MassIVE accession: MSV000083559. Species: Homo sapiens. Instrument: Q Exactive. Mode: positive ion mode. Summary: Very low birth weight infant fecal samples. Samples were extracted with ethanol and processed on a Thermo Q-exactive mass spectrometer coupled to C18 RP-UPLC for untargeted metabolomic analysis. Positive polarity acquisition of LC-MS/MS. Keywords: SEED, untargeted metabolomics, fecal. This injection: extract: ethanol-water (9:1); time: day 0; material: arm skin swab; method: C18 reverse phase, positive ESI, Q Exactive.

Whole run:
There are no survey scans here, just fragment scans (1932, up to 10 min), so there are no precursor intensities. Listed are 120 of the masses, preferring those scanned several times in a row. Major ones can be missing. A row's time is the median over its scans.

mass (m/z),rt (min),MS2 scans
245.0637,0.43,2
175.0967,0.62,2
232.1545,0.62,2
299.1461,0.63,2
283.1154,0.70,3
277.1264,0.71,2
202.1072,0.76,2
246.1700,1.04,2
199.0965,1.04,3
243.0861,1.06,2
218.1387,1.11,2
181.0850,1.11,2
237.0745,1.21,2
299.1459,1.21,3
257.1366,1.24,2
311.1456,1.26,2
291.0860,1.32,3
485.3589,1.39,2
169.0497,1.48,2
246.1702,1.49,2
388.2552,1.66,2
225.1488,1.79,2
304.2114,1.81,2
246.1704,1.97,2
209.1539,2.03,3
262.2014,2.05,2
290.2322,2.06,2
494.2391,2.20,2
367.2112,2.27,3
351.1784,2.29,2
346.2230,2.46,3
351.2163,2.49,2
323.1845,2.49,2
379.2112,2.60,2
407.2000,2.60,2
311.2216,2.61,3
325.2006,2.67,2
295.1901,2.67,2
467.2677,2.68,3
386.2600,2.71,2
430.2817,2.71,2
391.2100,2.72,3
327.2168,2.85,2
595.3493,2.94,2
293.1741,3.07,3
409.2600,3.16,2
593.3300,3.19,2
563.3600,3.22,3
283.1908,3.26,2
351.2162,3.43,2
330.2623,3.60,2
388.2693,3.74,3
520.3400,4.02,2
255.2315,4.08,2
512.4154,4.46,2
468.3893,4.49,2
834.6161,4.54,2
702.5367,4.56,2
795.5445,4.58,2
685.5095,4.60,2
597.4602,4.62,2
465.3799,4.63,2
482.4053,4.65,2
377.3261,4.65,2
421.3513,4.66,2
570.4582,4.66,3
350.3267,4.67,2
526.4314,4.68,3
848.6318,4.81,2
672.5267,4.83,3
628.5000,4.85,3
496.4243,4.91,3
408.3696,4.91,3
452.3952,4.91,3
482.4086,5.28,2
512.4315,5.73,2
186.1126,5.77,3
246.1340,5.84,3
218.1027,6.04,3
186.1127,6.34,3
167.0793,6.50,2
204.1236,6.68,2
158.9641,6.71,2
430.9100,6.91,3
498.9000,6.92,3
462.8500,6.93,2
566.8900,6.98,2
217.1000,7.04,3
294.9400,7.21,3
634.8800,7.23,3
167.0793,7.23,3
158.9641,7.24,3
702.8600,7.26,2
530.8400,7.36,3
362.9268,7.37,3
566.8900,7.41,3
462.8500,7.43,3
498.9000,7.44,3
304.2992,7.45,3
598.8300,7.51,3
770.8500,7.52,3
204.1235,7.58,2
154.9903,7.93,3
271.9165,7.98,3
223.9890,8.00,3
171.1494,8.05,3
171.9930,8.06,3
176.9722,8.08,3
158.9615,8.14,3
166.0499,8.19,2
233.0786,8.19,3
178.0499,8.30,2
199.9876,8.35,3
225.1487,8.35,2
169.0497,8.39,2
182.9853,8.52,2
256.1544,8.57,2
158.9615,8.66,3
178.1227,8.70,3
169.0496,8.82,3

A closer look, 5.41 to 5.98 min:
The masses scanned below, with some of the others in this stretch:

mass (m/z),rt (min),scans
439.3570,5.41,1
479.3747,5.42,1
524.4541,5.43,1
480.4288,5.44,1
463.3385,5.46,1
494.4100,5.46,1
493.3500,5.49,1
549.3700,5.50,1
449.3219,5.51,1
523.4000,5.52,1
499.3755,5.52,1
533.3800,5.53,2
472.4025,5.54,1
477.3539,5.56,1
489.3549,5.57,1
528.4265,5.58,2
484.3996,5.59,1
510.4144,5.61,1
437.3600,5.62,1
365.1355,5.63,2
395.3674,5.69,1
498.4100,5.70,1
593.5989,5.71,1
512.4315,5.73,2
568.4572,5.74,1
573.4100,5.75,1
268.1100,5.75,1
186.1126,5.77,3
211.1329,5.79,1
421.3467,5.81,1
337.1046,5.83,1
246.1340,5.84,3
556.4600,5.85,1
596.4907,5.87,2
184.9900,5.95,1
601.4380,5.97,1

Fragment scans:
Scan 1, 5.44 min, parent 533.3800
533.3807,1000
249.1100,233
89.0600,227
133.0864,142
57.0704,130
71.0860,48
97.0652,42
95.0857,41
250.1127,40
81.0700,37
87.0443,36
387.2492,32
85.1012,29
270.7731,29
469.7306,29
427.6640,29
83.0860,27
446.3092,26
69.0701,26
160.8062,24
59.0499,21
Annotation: C30H54NaO6+; most likely C30H54O6 as [M+Na]+. No structure assigned. This scan alone may not settle the call. Confidence 0.84.
Annotated peaks:
- m/z 533.3807 C30H54NaO6+ precursor
- m/z 387.2492 C22H36NaO4+ (loss of C8H18O2)
- m/z 249.1100 C12H18NaO4+
- m/z 97.0652 C6H9O+
- m/z 95.0857 C7H11+
- m/z 87.0443 C4H7O2+
- m/z 85.1012 C6H13+
- m/z 83.0860 C6H11+
- m/z 81.0700 C6H9+
- m/z 71.0860 C5H11+
- m/z 69.0701 C5H9+
- m/z 59.0499 C3H7O+
- m/z 57.0704 C4H9+

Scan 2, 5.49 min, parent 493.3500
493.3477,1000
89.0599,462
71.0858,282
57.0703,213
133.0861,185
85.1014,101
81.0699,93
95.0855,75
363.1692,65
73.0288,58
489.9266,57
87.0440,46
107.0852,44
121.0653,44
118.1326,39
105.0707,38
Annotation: Ion formula probably C27H50NaO6+.
Annotated peaks:
- m/z 493.3477 C27H50NaO6+ precursor
- m/z 121.0653 C8H9O+
- m/z 107.0852 C8H11+
- m/z 105.0707 C8H9+
- m/z 95.0855 C7H11+
- m/z 87.0440 C4H7O2+
- m/z 85.1014 C6H13+
- m/z 81.0699 C6H9+
- m/z 73.0288 C3H5O2+
- m/z 71.0858 C5H11+
- m/z 57.0703 C4H9+

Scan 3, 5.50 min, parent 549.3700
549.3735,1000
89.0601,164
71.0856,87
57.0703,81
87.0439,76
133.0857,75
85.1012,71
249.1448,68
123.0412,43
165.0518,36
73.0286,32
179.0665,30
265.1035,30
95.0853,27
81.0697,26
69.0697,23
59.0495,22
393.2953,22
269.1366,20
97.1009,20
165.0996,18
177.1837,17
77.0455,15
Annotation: Low-mass fragments fit 97.1009 C7H13+, 95.0853 C7H11+, 89.0601 C4H9O2+, 87.0439 C4H7O2+, 85.1012 C6H13+, 81.0697 C6H9+, 73.0286 C3H5O2+, 71.0856 C5H11+, 69.0697 C5H9+, 59.0495 C3H7O+, 57.0703 C4H9+. No formula scored well. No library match.

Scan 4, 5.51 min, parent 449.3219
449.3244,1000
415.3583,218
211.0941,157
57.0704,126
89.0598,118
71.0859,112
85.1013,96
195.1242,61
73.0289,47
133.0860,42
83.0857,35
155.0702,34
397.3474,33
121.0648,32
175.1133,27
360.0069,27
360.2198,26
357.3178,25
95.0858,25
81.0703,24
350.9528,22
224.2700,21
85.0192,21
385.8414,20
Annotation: Ion formula probably C25H46NaO5+. This scan alone may not settle the call. Confidence 0.62.
Annotated peaks:
- m/z 449.3244 C25H46NaO5+ precursor
- m/z 357.3178 C25H41O+
- m/z 211.0941 C9H16NaO4+
- m/z 195.1242 C8H19O5+
- m/z 155.0702 C8H11O3+
- m/z 121.0648 C8H9O+
- m/z 95.0858 C7H11+
- m/z 85.1013 C6H13+
- m/z 83.0857 C6H11+
- m/z 81.0703 C6H9+
- m/z 73.0289 C3H5O2+
- m/z 71.0859 C5H11+
- m/z 57.0704 C4H9+

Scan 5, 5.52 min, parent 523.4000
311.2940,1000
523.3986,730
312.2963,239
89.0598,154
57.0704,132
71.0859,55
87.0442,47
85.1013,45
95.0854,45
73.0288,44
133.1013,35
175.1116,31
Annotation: Formula candidates: C31H55O6+, score 0.81. Top candidate: [M+H]+ of C31H54O6. Assuming C31H55O6+: assigned product ions: 311.2940 C20H39O2+, 95.0854 C7H11+, 87.0442 C4H7O2+, 85.1013 C6H13+, 73.0288 C3H5O2+, 71.0859 C5H11+, 57.0704 C4H9+. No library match.

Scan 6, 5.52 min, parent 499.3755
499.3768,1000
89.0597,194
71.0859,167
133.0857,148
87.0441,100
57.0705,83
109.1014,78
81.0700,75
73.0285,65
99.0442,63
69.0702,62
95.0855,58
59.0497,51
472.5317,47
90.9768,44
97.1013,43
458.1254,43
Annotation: Ion formula probably C30H52NaO4+. Another ion of the same compound would help confirm this. Confidence 0.59.
Annotated peaks:
- m/z 499.3768 C30H52NaO4+ precursor
- m/z 109.1014 C8H13+
- m/z 99.0442 C5H7O2+
- m/z 97.1013 C7H13+
- m/z 95.0855 C7H11+
- m/z 87.0441 C4H7O2+
- m/z 81.0700 C6H9+
- m/z 73.0285 C3H5O2+
- m/z 71.0859 C5H11+
- m/z 69.0702 C5H9+
- m/z 59.0497 C3H7O+
- m/z 57.0705 C4H9+

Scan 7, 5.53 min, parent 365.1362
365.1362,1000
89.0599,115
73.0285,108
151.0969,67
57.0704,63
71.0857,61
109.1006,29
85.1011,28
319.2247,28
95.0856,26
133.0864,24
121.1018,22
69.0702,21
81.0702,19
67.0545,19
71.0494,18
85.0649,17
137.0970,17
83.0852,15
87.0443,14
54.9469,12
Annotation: Tentatively Di(propylene glycol) dibenzoate, CC(COCC(C)OC(=O)c1ccccc1)OC(=O)c1ccccc1 (C20H22O5, [M+Na]+). Confidence 0.55. Likely class: Benzene and substituted derivatives. Another ion of the same compound would help confirm this.
Annotated peaks:
- m/z 365.1362 C20H22NaO5+ precursor
- m/z 151.0969 C6H15O4+
- m/z 137.0970 C9H13O+
- m/z 121.1018 C9H13+
- m/z 109.1006 C8H13+
- m/z 95.0856 C7H11+
- m/z 87.0443 C4H7O2+
- m/z 85.1011 C6H13+
- m/z 85.0649 C5H9O+
- m/z 83.0852 C6H11+
- m/z 81.0702 C6H9+
- m/z 73.0285 C3H5O2+
- m/z 71.0857 C5H11+
- m/z 71.0494 C4H7O+
- m/z 69.0702 C5H9+
- m/z 67.0545 C5H7+
- m/z 57.0704 C4H9+

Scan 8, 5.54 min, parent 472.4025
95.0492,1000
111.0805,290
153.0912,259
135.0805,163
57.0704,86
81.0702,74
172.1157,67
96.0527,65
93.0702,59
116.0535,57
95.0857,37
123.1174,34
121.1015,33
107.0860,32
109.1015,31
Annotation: Low-mass fragments fit 93.0702 C7H9+, 81.0702 C6H9+, 57.0704 C4H9+. Formula candidates: C27H54NO5+, score 0.35. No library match.

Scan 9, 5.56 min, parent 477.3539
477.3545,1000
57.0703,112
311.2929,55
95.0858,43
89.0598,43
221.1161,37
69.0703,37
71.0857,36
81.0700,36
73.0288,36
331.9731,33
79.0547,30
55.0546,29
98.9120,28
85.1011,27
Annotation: Ion formula probably C27H50NaO5+. This scan alone may not settle the call. Confidence 0.88.
Annotated peaks:
- m/z 477.3545 C27H50NaO5+ precursor
- m/z 311.2929 C20H39O2+ (loss of C7H11NaO3)
- m/z 95.0858 C7H11+
- m/z 85.1011 C6H13+
- m/z 81.0700 C6H9+
- m/z 79.0547 C6H7+
- m/z 73.0288 C3H5O2+
- m/z 71.0857 C5H11+
- m/z 69.0703 C5H9+
- m/z 57.0703 C4H9+
- m/z 55.0546 C4H7+

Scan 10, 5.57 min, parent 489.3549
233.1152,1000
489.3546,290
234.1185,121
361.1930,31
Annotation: C28H50NaO5+; most likely C28H50O5 as [M+Na]+. No structure assigned. Confidence 0.89.
Annotated peaks:
- m/z 489.3546 C28H50NaO5+ precursor
- m/z 233.1152 C12H18NaO3+

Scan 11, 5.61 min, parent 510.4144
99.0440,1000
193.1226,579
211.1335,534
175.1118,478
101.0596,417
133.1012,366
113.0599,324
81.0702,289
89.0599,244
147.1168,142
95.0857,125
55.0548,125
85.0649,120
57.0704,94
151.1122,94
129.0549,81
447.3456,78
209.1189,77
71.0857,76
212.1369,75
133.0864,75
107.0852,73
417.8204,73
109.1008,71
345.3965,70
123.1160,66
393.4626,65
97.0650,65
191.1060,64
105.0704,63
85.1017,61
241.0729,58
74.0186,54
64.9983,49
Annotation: C30H56NO5+; most likely C30H52O5 as [M+NH4]+. No structure assigned. Confidence 0.89.
Annotated peaks:
- m/z 447.3456 C28H47O4+
- m/z 211.1335 C12H19O3+
- m/z 209.1189 C12H17O3+
- m/z 193.1226 C12H17O2+
- m/z 191.1060 C12H15O2+
- m/z 175.1118 C12H15O+
- m/z 151.1122 C10H15O+
- m/z 147.1168 C11H15+
- m/z 133.1012 C10H13+
- m/z 129.0549 C6H9O3+
- m/z 123.1160 C9H15+
- m/z 113.0599 C6H9O2+
- m/z 109.1008 C8H13+
- m/z 107.0852 C8H11+
- m/z 105.0704 C8H9+
- m/z 101.0596 C5H9O2+
- m/z 99.0440 C5H7O2+
- m/z 97.0650 C6H9O+
- m/z 95.0857 C7H11+
- m/z 85.1017 C6H13+
- m/z 85.0649 C5H9O+
- m/z 81.0702 C6H9+
- m/z 71.0857 C5H11+
- m/z 57.0704 C4H9+
- m/z 55.0548 C4H7+

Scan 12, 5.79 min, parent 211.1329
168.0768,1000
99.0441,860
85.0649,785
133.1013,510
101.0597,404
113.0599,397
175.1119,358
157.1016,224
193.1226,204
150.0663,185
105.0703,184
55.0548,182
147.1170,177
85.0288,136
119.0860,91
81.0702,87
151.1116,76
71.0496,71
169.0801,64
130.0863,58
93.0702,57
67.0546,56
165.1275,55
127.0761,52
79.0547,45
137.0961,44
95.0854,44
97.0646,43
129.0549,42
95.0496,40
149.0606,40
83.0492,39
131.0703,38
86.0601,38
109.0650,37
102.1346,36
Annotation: C12H19O3+; most likely C12H18O3 as [M+H]+. No structure assigned. Confidence 0.75.
Annotated peaks:
- m/z 193.1226 C12H17O2+ (loss of H2O)
- m/z 175.1119 C12H15O+ (loss of 2 H2O)
- m/z 165.1275 C11H17O+ (loss of CH2O2)
- m/z 157.1016 C12H13+ (loss of 3 H2O)
- m/z 151.1116 C10H15O+ (loss of C2H4O2)
- m/z 149.0606 C9H9O2+
- m/z 147.1170 C11H15+ (loss of CH2O2 + H2O)
- m/z 137.0961 C9H13O+ (loss of C3H6O2)
- m/z 133.1013 C10H13+ (loss of C2H6O3)
- m/z 129.0549 C6H9O3+ (loss of C6H10)
- m/z 127.0761 C7H11O2+ (loss of C5H8O)
- m/z 119.0860 C9H11+ (loss of C3H8O3)
- m/z 113.0599 C6H9O2+ (loss of C6H10O)
- m/z 105.0703 C8H9+ (loss of C4H10O3)
- m/z 101.0597 C5H9O2+ (loss of C7H10O)
- m/z 99.0441 C5H7O2+ (loss of C7H12O)
- m/z 97.0646 C6H9O+ (loss of C6H10O2)
- m/z 95.0854 C7H11+ (loss of C5H8O3)
- m/z 95.0496 C6H7O+ (loss of C6H12O2)
- m/z 93.0702 C7H9+ (loss of C5H10O3)
- m/z 85.0649 C5H9O+ (loss of C7H10O2)
- m/z 85.0288 C4H5O2+ (loss of C8H14O)
- m/z 81.0702 C6H9+ (loss of C6H10O3)
- m/z 79.0547 C6H7+ (loss of C6H12O3)
- m/z 71.0496 C4H7O+ (loss of C8H12O2)
- m/z 67.0546 C5H7+ (loss of C7H12O3)
- m/z 55.0548 C4H7+ (loss of C8H12O3)

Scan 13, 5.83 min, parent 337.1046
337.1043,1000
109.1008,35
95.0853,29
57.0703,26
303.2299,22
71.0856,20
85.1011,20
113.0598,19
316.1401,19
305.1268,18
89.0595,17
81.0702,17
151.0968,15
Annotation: Ion formula probably C18H18NaO5+. Confidence 0.79.
Annotated peaks:
- m/z 337.1043 C18H18NaO5+ precursor
- m/z 113.0598 C6H9O2+
- m/z 109.1008 C8H13+
- m/z 95.0853 C7H11+
- m/z 85.1011 C6H13+
- m/z 81.0702 C6H9+
- m/z 71.0856 C5H11+
- m/z 57.0703 C4H9+

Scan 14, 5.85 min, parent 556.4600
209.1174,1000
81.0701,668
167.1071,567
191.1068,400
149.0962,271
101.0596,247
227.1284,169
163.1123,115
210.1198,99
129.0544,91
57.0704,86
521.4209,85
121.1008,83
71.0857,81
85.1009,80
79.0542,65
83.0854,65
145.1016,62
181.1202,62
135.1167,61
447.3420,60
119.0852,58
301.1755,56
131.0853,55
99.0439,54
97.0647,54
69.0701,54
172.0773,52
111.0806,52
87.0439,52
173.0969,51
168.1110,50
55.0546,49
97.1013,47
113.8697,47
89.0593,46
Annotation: C32H62NO6+; most likely C32H58O6 as [M+NH4]+. No structure assigned. Confidence 0.81.
Annotated peaks:
- m/z 521.4209 C32H57O5+ (loss of H2O + NH3)
- m/z 227.1284 C12H19O4+
- m/z 209.1174 C12H17O3+
- m/z 191.1068 C12H15O2+
- m/z 173.0969 C12H13O+
- m/z 167.1071 C10H15O2+
- m/z 163.1123 C11H15O+
- m/z 149.0962 C10H13O+
- m/z 145.1016 C11H13+
- m/z 135.1167 C10H15+
- m/z 131.0853 C10H11+
- m/z 129.0544 C6H9O3+
- m/z 121.1008 C9H13+
- m/z 119.0852 C9H11+
- m/z 111.0806 C7H11O+
- m/z 101.0596 C5H9O2+
- m/z 99.0439 C5H7O2+
- m/z 97.1013 C7H13+
- m/z 97.0647 C6H9O+
- m/z 87.0439 C4H7O2+
- m/z 85.1009 C6H13+
- m/z 83.0854 C6H11+
- m/z 81.0701 C6H9+
- m/z 79.0542 C6H7+
- m/z 71.0857 C5H11+
- m/z 69.0701 C5H9+
- m/z 57.0704 C4H9+
- m/z 55.0546 C4H7+

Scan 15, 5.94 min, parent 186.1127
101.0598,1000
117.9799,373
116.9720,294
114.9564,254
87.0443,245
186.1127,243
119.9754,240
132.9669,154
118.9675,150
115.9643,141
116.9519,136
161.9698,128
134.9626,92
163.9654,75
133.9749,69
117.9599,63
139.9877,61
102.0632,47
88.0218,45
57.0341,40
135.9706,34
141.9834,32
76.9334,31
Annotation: Ion formula probably C9H16NO3+. Some main peaks are unassigned, so the spectrum may be mixed.

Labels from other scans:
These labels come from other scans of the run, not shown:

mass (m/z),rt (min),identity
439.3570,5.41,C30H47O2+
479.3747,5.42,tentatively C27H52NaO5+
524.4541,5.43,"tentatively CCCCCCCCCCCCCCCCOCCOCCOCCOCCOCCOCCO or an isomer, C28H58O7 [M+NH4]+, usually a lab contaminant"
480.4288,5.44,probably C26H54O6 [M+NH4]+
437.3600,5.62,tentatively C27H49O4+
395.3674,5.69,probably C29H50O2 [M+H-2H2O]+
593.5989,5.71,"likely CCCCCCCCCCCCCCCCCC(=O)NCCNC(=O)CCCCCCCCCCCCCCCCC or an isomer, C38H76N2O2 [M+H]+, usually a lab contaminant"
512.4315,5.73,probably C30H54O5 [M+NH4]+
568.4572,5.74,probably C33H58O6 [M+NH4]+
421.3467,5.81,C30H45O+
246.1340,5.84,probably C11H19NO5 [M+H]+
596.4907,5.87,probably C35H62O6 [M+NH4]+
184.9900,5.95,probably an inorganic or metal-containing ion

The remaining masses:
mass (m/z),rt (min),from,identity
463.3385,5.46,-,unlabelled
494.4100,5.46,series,"probably an ethoxylated polymer, in a series with steps of C2H4O"
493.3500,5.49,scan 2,tentatively C27H50NaO6+
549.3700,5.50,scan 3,unlabelled
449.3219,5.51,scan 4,tentatively C25H46NaO5+
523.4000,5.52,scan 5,unlabelled
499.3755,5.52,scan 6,tentatively C30H52NaO4+
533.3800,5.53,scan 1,probably C30H54O6 [M+Na]+
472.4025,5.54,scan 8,unlabelled
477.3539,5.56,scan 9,tentatively C27H50NaO5+
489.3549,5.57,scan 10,probably C28H50O5 [M+Na]+
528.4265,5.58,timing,probably [M+NH4]+ of the molecule that gives 533.3800 (C30H54O6)
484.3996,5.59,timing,probably [M+NH4]+ of the molecule that gives 489.3549 (C28H50O5)
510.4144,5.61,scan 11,probably C30H52O5 [M+NH4]+
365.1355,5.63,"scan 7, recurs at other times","tentatively Di(propylene glycol) dibenzoate, C20H22O5 [M+Na]+, usually a lab contaminant (perhaps background, or a peak's tail)"
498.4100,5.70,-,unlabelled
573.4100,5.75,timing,probably [M+Na]+ of the molecule that gives 568.4572 (C33H58O6)
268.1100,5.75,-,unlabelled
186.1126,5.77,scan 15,tentatively C9H16NO3+ (the spectrum may be mixed)
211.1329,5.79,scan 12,probably C12H18O3 [M+H]+
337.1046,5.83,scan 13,tentatively C18H18NaO5+
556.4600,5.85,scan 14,probably C32H58O6 [M+NH4]+
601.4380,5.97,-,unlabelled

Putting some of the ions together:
- At 5.53 min, 2 masses probably come from one molecule, C30H54O6: 533.3800 [M+Na]+ and 528.4265 [M+NH4]+.
- At 5.57 min, 2 masses probably come from one molecule, C28H50O5: 489.3549 [M+Na]+ and 484.3996 [M+NH4]+.
- At 5.74 min, 2 masses probably come from one molecule, C33H58O6: 568.4572 [M+NH4]+ and 573.4100 [M+Na]+.